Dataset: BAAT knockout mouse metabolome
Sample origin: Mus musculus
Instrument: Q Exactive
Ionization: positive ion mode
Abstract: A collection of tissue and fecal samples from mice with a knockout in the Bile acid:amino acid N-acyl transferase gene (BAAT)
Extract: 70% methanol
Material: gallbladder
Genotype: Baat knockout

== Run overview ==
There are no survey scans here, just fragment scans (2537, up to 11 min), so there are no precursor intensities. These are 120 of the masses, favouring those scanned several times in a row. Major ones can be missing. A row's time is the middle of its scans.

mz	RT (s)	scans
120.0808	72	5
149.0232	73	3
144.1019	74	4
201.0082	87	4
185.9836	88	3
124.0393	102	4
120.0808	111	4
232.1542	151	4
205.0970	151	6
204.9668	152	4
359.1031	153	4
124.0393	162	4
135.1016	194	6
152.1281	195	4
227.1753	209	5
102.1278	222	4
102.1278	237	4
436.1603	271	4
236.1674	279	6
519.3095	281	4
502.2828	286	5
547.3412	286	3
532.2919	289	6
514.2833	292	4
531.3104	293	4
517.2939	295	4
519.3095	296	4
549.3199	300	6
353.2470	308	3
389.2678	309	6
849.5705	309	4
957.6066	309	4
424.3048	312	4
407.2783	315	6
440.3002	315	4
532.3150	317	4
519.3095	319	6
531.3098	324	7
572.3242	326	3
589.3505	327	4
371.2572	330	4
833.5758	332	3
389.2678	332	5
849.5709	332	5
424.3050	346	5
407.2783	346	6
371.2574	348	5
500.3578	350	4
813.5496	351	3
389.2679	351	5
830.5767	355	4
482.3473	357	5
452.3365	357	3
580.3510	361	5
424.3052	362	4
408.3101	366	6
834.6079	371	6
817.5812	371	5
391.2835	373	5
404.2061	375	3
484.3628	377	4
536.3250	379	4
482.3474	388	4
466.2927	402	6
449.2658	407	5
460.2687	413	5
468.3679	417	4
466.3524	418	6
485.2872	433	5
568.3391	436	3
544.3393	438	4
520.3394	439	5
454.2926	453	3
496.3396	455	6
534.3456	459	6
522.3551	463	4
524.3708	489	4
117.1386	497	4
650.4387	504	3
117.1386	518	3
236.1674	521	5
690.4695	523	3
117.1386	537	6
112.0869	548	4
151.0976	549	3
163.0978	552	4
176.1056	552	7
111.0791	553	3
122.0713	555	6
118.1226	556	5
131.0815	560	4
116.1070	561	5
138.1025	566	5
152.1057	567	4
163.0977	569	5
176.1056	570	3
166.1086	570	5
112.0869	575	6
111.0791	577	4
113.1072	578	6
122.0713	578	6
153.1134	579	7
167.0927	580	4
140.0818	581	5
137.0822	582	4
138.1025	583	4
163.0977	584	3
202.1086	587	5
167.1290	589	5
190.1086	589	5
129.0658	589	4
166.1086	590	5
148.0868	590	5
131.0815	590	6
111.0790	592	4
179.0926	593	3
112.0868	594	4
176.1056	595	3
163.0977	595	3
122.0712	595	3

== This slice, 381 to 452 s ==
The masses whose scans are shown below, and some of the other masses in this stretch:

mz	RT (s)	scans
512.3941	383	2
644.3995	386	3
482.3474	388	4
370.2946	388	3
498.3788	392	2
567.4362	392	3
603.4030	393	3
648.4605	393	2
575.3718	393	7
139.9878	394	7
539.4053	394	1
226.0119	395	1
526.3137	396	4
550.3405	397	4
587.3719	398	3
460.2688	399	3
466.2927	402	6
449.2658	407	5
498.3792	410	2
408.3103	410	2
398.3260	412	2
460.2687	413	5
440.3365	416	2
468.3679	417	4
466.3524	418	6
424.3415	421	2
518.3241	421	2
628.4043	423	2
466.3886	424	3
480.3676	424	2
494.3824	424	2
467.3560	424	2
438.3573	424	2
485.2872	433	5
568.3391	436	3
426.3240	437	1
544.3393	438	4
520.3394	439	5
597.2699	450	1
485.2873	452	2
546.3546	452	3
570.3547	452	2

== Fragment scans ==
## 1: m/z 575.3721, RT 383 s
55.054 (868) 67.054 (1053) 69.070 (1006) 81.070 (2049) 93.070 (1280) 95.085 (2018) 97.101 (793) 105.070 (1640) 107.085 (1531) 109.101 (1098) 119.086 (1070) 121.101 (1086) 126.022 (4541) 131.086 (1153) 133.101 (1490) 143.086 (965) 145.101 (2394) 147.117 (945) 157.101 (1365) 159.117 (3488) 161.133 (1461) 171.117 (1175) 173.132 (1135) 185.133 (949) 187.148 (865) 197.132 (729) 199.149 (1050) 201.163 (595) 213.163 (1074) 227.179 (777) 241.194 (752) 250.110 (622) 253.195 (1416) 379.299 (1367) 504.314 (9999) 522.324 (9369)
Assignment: [M+NH4]+ of C29H51NO7S; a weak lead is CC(CCCC(C)C1CCC2C3C(O)CC4CC(O)CCC4(C)C3CC(O)C12C)C(=O)NCCS(=O)(=O)O or something close to it. Estimated probability 0.53. Class: Steroids and steroid derivatives.
Ranked candidates for C29H51NO7S [M+NH4]+:
- CC(CCCC(C)C1CCC2C3C(O)CC4CC(O)CCC4(C)C3CC(O)C12C)C(=O)NCCS(=O)(=O)O: 27%
- CC(CCCC(C)C1CCC2C3C(O)CC4CC(O)CC(O)C4(C)C3CCC12C)C(=O)NCCS(=O)(=O)O: 3%
- something else: 70%
Peaks:
- m/z 55.054 C4H7+
- m/z 67.054 C5H7+
- m/z 69.070 C5H9+
- m/z 81.070 C6H9+
- m/z 93.070 C7H9+
- m/z 95.085 C7H11+
- m/z 97.101 C7H13+
- m/z 105.070 C8H9+
- m/z 107.085 C8H11+
- m/z 109.101 C8H13+
- m/z 119.086 C9H11+
- m/z 121.101 C9H13+
- m/z 126.022 C2H8NO3S+
- m/z 131.086 C10H11+
- m/z 133.101 C10H13+
- m/z 143.086 C11H11+
- m/z 145.101 C11H13+
- m/z 147.117 C11H15+
- m/z 157.101 C12H13+
- m/z 159.117 C12H15+
- m/z 161.133 C12H17+
- m/z 171.117 C13H15+
- m/z 173.132 C13H17+
- m/z 185.133 C14H17+
- m/z 187.148 C14H19+
- m/z 197.132 C15H17+
- m/z 201.163 C15H21+
- m/z 213.163 C16H21+
- m/z 227.179 C17H23+
- m/z 253.195 C19H25+
- m/z 504.314 C29H46NO4S+
- m/z 522.324 C29H48NO5S+ (loss of 2 H2O + NH3)

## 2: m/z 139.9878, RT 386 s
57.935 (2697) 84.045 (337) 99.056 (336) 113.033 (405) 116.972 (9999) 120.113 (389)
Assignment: Likely inorganic or metal-containing ion. This scan alone may not settle the call. Estimated probability 0.78.

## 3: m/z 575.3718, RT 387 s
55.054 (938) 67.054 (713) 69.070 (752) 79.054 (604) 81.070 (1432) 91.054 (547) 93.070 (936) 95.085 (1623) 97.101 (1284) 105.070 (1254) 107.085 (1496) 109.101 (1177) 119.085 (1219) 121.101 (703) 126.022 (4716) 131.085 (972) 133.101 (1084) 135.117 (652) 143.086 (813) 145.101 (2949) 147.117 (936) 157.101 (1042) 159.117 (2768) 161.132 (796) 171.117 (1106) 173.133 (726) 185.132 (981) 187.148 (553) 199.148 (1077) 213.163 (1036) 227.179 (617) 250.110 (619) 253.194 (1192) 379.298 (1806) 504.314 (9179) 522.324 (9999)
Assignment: [M+NH4]+ of C29H51NO7S; a weak lead is CC(CCCC(C)C1CCC2C3C(O)CC4CC(O)CCC4(C)C3CC(O)C12C)C(=O)NCCS(=O)(=O)O or something close to it. Estimated probability 0.53. Class: Steroids and steroid derivatives.
Ranked candidates for C29H51NO7S [M+NH4]+:
- CC(CCCC(C)C1CCC2C3C(O)CC4CC(O)CCC4(C)C3CC(O)C12C)C(=O)NCCS(=O)(=O)O: 27%
- CC(CCCC(C)C1CCC2C3C(O)CC4CC(O)CC(O)C4(C)C3CCC12C)C(=O)NCCS(=O)(=O)O: 3%
- something else: 70%
Peaks:
- m/z 55.054 C4H7+
- m/z 67.054 C5H7+
- m/z 69.070 C5H9+
- m/z 79.054 C6H7+
- m/z 81.070 C6H9+
- m/z 91.054 C7H7+
- m/z 93.070 C7H9+
- m/z 95.085 C7H11+
- m/z 97.101 C7H13+
- m/z 105.070 C8H9+
- m/z 107.085 C8H11+
- m/z 109.101 C8H13+
- m/z 119.085 C9H11+
- m/z 121.101 C9H13+
- m/z 126.022 C2H8NO3S+
- m/z 131.085 C10H11+
- m/z 133.101 C10H13+
- m/z 135.117 C10H15+
- m/z 143.086 C11H11+
- m/z 145.101 C11H13+
- m/z 147.117 C11H15+
- m/z 157.101 C12H13+
- m/z 159.117 C12H15+
- m/z 161.132 C12H17+
- m/z 171.117 C13H15+
- m/z 173.133 C13H17+
- m/z 185.132 C14H17+
- m/z 187.148 C14H19+
- m/z 199.148 C15H19+
- m/z 213.163 C16H21+
- m/z 227.179 C17H23+
- m/z 250.110 C10H20NO4S+
- m/z 253.194 C19H25+
- m/z 504.314 C29H46NO4S+
- m/z 522.324 C29H48NO5S+ (loss of 2 H2O + NH3)

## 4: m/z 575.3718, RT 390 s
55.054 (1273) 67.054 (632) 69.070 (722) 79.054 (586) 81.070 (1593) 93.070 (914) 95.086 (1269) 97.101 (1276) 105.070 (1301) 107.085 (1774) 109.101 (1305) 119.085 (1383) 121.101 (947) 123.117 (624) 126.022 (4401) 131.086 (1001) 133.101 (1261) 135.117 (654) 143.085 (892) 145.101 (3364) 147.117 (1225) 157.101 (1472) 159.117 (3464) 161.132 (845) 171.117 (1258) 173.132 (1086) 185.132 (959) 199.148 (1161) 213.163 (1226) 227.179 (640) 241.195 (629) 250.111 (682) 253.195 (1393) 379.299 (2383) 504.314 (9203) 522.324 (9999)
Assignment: [M+NH4]+ of C29H51NO7S; a weak lead is CC(CCCC(C)C1CCC2C3C(O)CC4CC(O)CCC4(C)C3CC(O)C12C)C(=O)NCCS(=O)(=O)O or something close to it. Estimated probability 0.53. Class: Steroids and steroid derivatives.
Ranked candidates for C29H51NO7S [M+NH4]+:
- CC(CCCC(C)C1CCC2C3C(O)CC4CC(O)CCC4(C)C3CC(O)C12C)C(=O)NCCS(=O)(=O)O: 27%
- CC(CCCC(C)C1CCC2C3C(O)CC4CC(O)CC(O)C4(C)C3CCC12C)C(=O)NCCS(=O)(=O)O: 3%
- something else: 70%
Peaks:
- m/z 55.054 C4H7+
- m/z 67.054 C5H7+
- m/z 69.070 C5H9+
- m/z 79.054 C6H7+
- m/z 81.070 C6H9+
- m/z 93.070 C7H9+
- m/z 95.086 C7H11+
- m/z 97.101 C7H13+
- m/z 105.070 C8H9+
- m/z 107.085 C8H11+
- m/z 109.101 C8H13+
- m/z 119.085 C9H11+
- m/z 121.101 C9H13+
- m/z 123.117 C9H15+
- m/z 126.022 C2H8NO3S+
- m/z 131.086 C10H11+
- m/z 133.101 C10H13+
- m/z 135.117 C10H15+
- m/z 143.085 C11H11+
- m/z 145.101 C11H13+
- m/z 147.117 C11H15+
- m/z 157.101 C12H13+
- m/z 159.117 C12H15+
- m/z 161.132 C12H17+
- m/z 171.117 C13H15+
- m/z 173.132 C13H17+
- m/z 185.132 C14H17+
- m/z 199.148 C15H19+
- m/z 213.163 C16H21+
- m/z 227.179 C17H23+
- m/z 241.195 C18H25+
- m/z 250.111 C10H20NO4S+
- m/z 253.195 C19H25+
- m/z 504.314 C29H46NO4S+
- m/z 522.324 C29H48NO5S+ (loss of 2 H2O + NH3)

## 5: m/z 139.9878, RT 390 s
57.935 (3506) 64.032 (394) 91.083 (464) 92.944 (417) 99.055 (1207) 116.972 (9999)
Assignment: Likely inorganic or metal-containing ion. This scan alone may not settle the call. Estimated probability 0.78.

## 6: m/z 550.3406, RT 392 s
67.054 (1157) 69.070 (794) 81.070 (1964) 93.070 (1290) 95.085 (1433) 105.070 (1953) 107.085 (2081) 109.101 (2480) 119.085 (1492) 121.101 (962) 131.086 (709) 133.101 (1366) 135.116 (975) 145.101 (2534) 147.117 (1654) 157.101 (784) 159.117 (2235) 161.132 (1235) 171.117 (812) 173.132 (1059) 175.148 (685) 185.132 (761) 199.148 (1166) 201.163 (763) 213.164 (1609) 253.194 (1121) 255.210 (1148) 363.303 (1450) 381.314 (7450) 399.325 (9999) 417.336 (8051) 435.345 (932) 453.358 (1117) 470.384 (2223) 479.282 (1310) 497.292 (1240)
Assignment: Composition C27H52NO8S+; not identified further. Estimated probability 0.97. Class: Steroids and steroid derivatives.
Peaks:
- m/z 67.054 C5H7+
- m/z 69.070 C5H9+
- m/z 81.070 C6H9+
- m/z 93.070 C7H9+
- m/z 95.085 C7H11+
- m/z 105.070 C8H9+
- m/z 107.085 C8H11+
- m/z 109.101 C8H13+
- m/z 119.085 C9H11+
- m/z 121.101 C9H13+
- m/z 131.086 C10H11+
- m/z 133.101 C10H13+
- m/z 135.116 C10H15+
- m/z 145.101 C11H13+
- m/z 147.117 C11H15+
- m/z 157.101 C12H13+
- m/z 159.117 C12H15+
- m/z 161.132 C12H17+
- m/z 171.117 C13H15+
- m/z 173.132 C13H17+
- m/z 175.148 C13H19+
- m/z 185.132 C14H17+
- m/z 199.148 C15H19+
- m/z 201.163 C15H21+
- m/z 213.164 C16H21+
- m/z 253.194 C19H25+
- m/z 255.210 C19H27+
- m/z 453.358 C27H49O5+ (loss of H3NO3S)
- m/z 470.384 C27H52NO5+ (loss of SO3)
- m/z 479.282 C27H43O5S+
- m/z 497.292 C27H45O6S+ (loss of 2 H2O + NH3)

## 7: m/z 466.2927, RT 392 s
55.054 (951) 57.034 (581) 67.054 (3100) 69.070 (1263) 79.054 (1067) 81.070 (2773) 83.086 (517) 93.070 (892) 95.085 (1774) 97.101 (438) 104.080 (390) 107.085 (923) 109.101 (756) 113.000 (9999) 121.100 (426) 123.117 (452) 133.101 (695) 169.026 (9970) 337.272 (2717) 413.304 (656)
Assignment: [M+NH4]+ of C22H41O7P; a weak lead is CCCCCC=CCC=CCCCCCCCC(=O)OCC(O)COP(=O)(O)OC or something close to it. Estimated probability 0.59. Class: Glycerophospholipids.
Peaks:
- m/z 55.054 C4H7+
- m/z 57.034 C3H5O+
- m/z 67.054 C5H7+
- m/z 69.070 C5H9+
- m/z 79.054 C6H7+
- m/z 81.070 C6H9+
- m/z 83.086 C6H11+
- m/z 93.070 C7H9+
- m/z 95.085 C7H11+
- m/z 97.101 C7H13+
- m/z 107.085 C8H11+
- m/z 109.101 C8H13+
- m/z 113.000 CH6O4P+
- m/z 121.100 C9H13+
- m/z 123.117 C9H15+
- m/z 133.101 C10H13+
- m/z 169.026 C4H10O5P+

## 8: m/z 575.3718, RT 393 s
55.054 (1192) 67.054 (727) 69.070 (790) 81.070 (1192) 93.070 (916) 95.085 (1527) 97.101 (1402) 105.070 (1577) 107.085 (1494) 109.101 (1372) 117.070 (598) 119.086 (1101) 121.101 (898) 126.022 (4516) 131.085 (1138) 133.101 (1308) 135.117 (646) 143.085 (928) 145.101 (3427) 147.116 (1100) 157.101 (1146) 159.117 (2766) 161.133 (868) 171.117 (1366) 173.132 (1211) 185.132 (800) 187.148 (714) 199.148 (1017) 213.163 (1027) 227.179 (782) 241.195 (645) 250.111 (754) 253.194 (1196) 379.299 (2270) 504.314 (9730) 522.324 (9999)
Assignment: [M+NH4]+ of C29H51NO7S; a weak lead is CC(CCCC(C)C1CCC2C3C(O)CC4CC(O)CCC4(C)C3CC(O)C12C)C(=O)NCCS(=O)(=O)O or something close to it. Estimated probability 0.53. Class: Steroids and steroid derivatives.
Ranked candidates for C29H51NO7S [M+NH4]+:
- CC(CCCC(C)C1CCC2C3C(O)CC4CC(O)CCC4(C)C3CC(O)C12C)C(=O)NCCS(=O)(=O)O: 27%
- CC(CCCC(C)C1CCC2C3C(O)CC4CC(O)CC(O)C4(C)C3CCC12C)C(=O)NCCS(=O)(=O)O: 3%
- something else: 70%
Peaks:
- m/z 55.054 C4H7+
- m/z 67.054 C5H7+
- m/z 69.070 C5H9+
- m/z 81.070 C6H9+
- m/z 93.070 C7H9+
- m/z 95.085 C7H11+
- m/z 97.101 C7H13+
- m/z 105.070 C8H9+
- m/z 107.085 C8H11+
- m/z 109.101 C8H13+
- m/z 117.070 C9H9+
- m/z 119.086 C9H11+
- m/z 121.101 C9H13+
- m/z 126.022 C2H8NO3S+
- m/z 131.085 C10H11+
- m/z 133.101 C10H13+
- m/z 135.117 C10H15+
- m/z 143.085 C11H11+
- m/z 145.101 C11H13+
- m/z 147.116 C11H15+
- m/z 157.101 C12H13+
- m/z 159.117 C12H15+
- m/z 161.133 C12H17+
- m/z 171.117 C13H15+
- m/z 173.132 C13H17+
- m/z 185.132 C14H17+
- m/z 187.148 C14H19+
- m/z 199.148 C15H19+
- m/z 213.163 C16H21+
- m/z 227.179 C17H23+
- m/z 241.195 C18H25+
- m/z 250.111 C10H20NO4S+
- m/z 253.194 C19H25+
- m/z 504.314 C29H46NO4S+
- m/z 522.324 C29H48NO5S+ (loss of 2 H2O + NH3)

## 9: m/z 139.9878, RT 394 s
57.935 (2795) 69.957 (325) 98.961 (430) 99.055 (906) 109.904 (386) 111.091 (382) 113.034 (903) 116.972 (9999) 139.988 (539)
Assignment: Likely inorganic or metal-containing ion. This scan alone may not settle the call. Estimated probability 0.78.

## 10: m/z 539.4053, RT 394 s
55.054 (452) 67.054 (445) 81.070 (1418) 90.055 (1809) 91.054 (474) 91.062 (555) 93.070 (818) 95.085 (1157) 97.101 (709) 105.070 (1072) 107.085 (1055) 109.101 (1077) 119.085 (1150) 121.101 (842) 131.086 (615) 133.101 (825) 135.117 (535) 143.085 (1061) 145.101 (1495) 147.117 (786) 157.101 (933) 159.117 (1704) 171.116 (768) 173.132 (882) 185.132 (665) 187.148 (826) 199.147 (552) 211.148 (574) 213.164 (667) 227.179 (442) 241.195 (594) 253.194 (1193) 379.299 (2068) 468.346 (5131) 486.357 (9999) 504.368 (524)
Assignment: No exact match. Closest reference: trihydroxycholestanoic acid, CC(CCCC(C)C1CCC2C3C(O)CC4CC(O)CCC4(C)C3CC(O)C12C)C(=O)O ([M+NH4]+ 468.3684), shifted by +71.0371 (+C3H5NO). (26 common, 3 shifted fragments) Formula C30H51NO6, [M+NH4]+. Likely change: an alanine-size residue added. The formula is firmer than the structure.
Peaks:
- m/z 81.070 C6H9+
- m/z 91.054 C7H7+
- m/z 93.070 C7H9+
- m/z 95.085 C7H11+
- m/z 97.101 C7H13+
- m/z 105.070 C8H9+
- m/z 107.085 C8H11+
- m/z 109.101 C8H13+
- m/z 119.085 C9H11+
- m/z 121.101 C9H13+
- m/z 131.086 C10H11+
- m/z 133.101 C10H13+
- m/z 135.117 C10H15+
- m/z 145.101 C11H13+
- m/z 147.117 C11H15+
- m/z 157.101 C12H13+
- m/z 159.117 C12H15+
- m/z 171.116 C13H15+
- m/z 173.132 C13H17+
- m/z 185.132 C14H17+
- m/z 187.148 C14H19+
- m/z 199.147 C15H19+
- m/z 213.164 C16H21+
- m/z 227.179 C17H23+
- m/z 241.195 C18H25+
- m/z 379.299 C27H39O+
- m/z 468.346 C30H46NO3+
- m/z 486.357 C30H48NO4+ (loss of 2 H2O + NH3)
- m/z 504.368 C30H50NO5+ (loss of H2O + NH3)

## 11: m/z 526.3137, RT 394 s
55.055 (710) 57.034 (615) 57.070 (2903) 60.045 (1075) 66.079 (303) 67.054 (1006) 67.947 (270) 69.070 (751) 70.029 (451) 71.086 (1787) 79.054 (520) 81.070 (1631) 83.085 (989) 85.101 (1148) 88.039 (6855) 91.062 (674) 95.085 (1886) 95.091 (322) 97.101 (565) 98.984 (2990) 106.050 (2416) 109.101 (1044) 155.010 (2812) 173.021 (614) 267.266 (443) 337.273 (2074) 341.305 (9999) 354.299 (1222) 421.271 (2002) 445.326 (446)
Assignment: Tentatively the lipid LPS 18:0 (C24H48NO9P, [M+H]+). Estimated probability 0.69.
Peaks:
- m/z 55.055 C4H7+
- m/z 57.034 C3H5O+
- m/z 57.070 C4H9+
- m/z 60.045 C2H6NO+
- m/z 67.054 C5H7+
- m/z 69.070 C5H9+
- m/z 70.029 C3H4NO+
- m/z 71.086 C5H11+
- m/z 79.054 C6H7+
- m/z 81.070 C6H9+
- m/z 83.085 C6H11+
- m/z 85.101 C6H13+
- m/z 88.039 C3H6NO2+
- m/z 95.085 C7H11+
- m/z 97.101 C7H13+
- m/z 98.984 H4O4P+
- m/z 106.050 C3H8NO3+
- m/z 109.101 C8H13+
- m/z 155.010 C3H8O5P+
- m/z 173.021 C3H10O6P+
- m/z 337.273 C21H37O3+
- m/z 341.305 C21H41O3+ (loss of C3H8NO6P)
- m/z 354.299 C21H40NO3+ (loss of C3H9O6P)
- m/z 421.271 C21H42O6P+ (loss of C3H7NO3)

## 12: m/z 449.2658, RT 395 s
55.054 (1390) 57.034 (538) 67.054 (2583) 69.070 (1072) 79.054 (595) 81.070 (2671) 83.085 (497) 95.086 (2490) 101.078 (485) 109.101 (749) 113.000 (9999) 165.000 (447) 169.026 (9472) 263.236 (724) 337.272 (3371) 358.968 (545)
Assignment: Elutes with scan 7, and the two masses fit one molecule, C22H41O7P, as [M+NH4]+ there and [M+H]+ here. [M+H]+ of C22H41O7P; a weak lead is CCCCCC=CCC=CCCCCCCCC(=O)OCC(O)COP(=O)(O)OC or something close to it. Estimated probability 0.54. Class: Glycerophospholipids.
Peaks:
- m/z 55.054 C4H7+
- m/z 57.034 C3H5O+
- m/z 67.054 C5H7+
- m/z 69.070 C5H9+
- m/z 79.054 C6H7+
- m/z 81.070 C6H9+
- m/z 83.085 C6H11+
- m/z 95.086 C7H11+
- m/z 109.101 C8H13+
- m/z 113.000 CH6O4P+
- m/z 169.026 C4H10O5P+
- m/z 263.236 C18H31O+ (loss of C4H11O6P)

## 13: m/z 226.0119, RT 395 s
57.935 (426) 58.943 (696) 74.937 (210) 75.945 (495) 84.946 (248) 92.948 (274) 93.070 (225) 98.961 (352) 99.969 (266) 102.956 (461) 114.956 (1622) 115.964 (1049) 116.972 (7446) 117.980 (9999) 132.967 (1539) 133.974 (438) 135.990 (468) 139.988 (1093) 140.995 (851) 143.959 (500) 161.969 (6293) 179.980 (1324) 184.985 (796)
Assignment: Likely inorganic or metal-containing ion. Estimated probability 0.80.

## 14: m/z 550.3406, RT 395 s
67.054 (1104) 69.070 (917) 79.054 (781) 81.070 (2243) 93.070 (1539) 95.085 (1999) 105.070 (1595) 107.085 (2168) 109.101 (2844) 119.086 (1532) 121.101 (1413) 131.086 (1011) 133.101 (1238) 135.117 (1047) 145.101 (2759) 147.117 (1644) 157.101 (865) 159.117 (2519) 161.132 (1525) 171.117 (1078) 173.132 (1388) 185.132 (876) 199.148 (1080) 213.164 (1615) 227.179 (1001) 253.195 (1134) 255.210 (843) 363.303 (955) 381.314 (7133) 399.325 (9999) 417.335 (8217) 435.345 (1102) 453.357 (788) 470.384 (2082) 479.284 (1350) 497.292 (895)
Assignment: Composition C27H52NO8S+; not identified further. Estimated probability 0.99. Class: Steroids and steroid derivatives.
Peaks:
- m/z 67.054 C5H7+
- m/z 69.070 C5H9+
- m/z 79.054 C6H7+
- m/z 81.070 C6H9+
- m/z 93.070 C7H9+
- m/z 95.085 C7H11+
- m/z 105.070 C8H9+
- m/z 107.085 C8H11+
- m/z 109.101 C8H13+
- m/z 119.086 C9H11+
- m/z 121.101 C9H13+
- m/z 131.086 C10H11+
- m/z 133.101 C10H13+
- m/z 135.117 C10H15+
- m/z 145.101 C11H13+
- m/z 147.117 C11H15+
- m/z 157.101 C12H13+
- m/z 159.117 C12H15+
- m/z 161.132 C12H17+
- m/z 171.117 C13H15+
- m/z 173.132 C13H17+
- m/z 185.132 C14H17+
- m/z 199.148 C15H19+
- m/z 213.164 C16H21+
- m/z 227.179 C17H23+
- m/z 253.195 C19H25+
- m/z 255.210 C19H27+
- m/z 453.357 C27H49O5+ (loss of H3NO3S)
- m/z 470.384 C27H52NO5+ (loss of SO3)
- m/z 479.284 C27H43O5S+
- m/z 497.292 C27H45O6S+ (loss of 2 H2O + NH3)

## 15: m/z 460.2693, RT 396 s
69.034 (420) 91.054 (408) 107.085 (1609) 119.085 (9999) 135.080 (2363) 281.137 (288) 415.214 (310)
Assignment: Best ion formula, uncertain: C26H38NO6+. This scan alone may not settle the call. Estimated probability 0.64.
Peaks:
- m/z 69.034 C4H5O+
- m/z 91.054 C7H7+
- m/z 107.085 C8H11+
- m/z 119.085 C9H11+
- m/z 135.080 C9H11O+

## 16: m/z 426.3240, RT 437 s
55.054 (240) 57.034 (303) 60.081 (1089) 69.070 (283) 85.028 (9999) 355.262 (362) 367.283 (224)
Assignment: By mass alone: 85.028 C4H5O2+, 60.081 C3H10N+. Candidate ion formulas, none certain: C23H45N3O2P+ 0.09. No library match.

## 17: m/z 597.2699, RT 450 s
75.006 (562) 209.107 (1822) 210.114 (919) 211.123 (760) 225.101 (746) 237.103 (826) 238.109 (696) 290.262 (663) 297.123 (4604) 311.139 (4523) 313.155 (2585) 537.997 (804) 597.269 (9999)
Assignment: Ion C34H37N4O6+, likely [M+H]+ of C34H36N4O6; structure open. Estimated probability 0.84. Class: Tetrapyrroles and derivatives.
Ranked candidates for C34H36N4O6 [M+H]+:
- C=CC1=C(C)C(C=c2[nH]c(=Cc3[nH]c(C=C4NC(=O)C(C)=C4C=C)c(C)c3CCC(=O)O)c(CCC(=O)OC)c2C)=NC1=O (in silico): 4%
- C=CC1=C(C)C(C=c2[nH]c(=Cc3[nH]c(C=C4NC(=O)C(C)=C4C=C)c(C)c3CCC(=O)OC)c(CCC(=O)O)c2C)=NC1=O (in silico): 4%
- C=CC1=C(C)C(C=c2[nH]c(=Cc3[nH]c(C=C4NC(=O)C(C)=C4C=C)c(C)c3CCC(=O)OC)c(CC(=O)OC)c2C)=NC1=O: 4%
- something else: 88%
Peaks:
- m/z 209.107 C14H13N2+
- m/z 210.114 C14H14N2+•
- m/z 211.123 C14H15N2+
- m/z 225.101 C14H13N2O+
- m/z 237.103 C15H13N2O+
- m/z 238.109 C15H14N2O+•
- m/z 297.123 C17H17N2O3+
- m/z 311.139 C18H19N2O3+
- m/z 313.155 C18H21N2O3+
- m/z 597.269 C34H37N4O6+ precursor

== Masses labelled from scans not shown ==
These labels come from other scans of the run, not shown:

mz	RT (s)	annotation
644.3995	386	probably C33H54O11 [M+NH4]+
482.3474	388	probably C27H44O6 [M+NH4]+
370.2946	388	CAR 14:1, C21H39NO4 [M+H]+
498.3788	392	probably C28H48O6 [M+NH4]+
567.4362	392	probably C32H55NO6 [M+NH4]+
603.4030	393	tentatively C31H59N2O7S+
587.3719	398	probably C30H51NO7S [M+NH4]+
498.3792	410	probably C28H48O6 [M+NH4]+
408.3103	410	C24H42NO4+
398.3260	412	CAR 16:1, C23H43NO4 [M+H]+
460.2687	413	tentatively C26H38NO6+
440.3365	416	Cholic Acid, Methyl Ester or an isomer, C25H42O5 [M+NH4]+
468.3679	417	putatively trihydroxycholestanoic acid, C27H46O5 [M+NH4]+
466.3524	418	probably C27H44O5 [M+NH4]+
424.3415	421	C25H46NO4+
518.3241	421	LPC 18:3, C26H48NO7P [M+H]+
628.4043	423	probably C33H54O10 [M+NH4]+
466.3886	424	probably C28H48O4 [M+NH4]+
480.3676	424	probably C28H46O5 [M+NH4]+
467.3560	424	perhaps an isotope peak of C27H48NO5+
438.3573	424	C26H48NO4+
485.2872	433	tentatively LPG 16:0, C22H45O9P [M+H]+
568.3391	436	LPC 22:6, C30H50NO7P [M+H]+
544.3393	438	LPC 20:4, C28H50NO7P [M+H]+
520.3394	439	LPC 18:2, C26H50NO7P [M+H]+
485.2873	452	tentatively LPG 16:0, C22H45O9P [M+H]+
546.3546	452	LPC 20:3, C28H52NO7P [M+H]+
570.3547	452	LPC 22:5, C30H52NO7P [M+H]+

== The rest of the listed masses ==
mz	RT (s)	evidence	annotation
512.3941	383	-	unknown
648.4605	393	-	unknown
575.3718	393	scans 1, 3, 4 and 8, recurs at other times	tentatively CC(CCCC(C)C1CCC2C3C(O)CC4CC(O)CCC4(C)C3CC(O)C12C)C(=O)NCCS(=O)(=O)O or an isomer, C29H51NO7S [M+NH4]+ (perhaps background, or a peak's tail)
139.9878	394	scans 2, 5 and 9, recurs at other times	probably an inorganic or metal-containing ion (perhaps background, or a peak's tail)
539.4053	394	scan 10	probably C30H51NO6 [M+NH4]+
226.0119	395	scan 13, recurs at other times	probably an inorganic or metal-containing ion (perhaps background, or a peak's tail)
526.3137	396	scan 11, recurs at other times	tentatively LPS 18:0, C24H48NO9P [M+H]+ (perhaps background, or a peak's tail)
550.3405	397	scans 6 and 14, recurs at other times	C27H52NO8S+ (perhaps background, or a peak's tail)
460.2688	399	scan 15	tentatively C26H38NO6+
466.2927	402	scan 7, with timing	probably [M+NH4]+ of the molecule that gives 449.2658 (tentatively CCCCCC=CCC=CCCCCCCCC(=O)OCC(O)COP(=O)(O)OC or an isomer)
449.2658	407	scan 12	tentatively CCCCCC=CCC=CCCCCCCCC(=O)OCC(O)COP(=O)(O)OC or an isomer, C22H41O7P [M+H]+
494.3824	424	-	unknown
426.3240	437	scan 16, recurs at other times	unknown (perhaps background, or a peak's tail)
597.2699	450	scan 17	probably C34H36N4O6 [M+H]+

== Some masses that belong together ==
- At 407 s, 2 masses probably come from one molecule, tentatively CCCCCC=CCC=CCCCCCCCC(=O)OCC(O)COP(=O)(O)OC or an isomer (C22H41O7P): 449.2658 [M+H]+ and 466.2927 [M+NH4]+.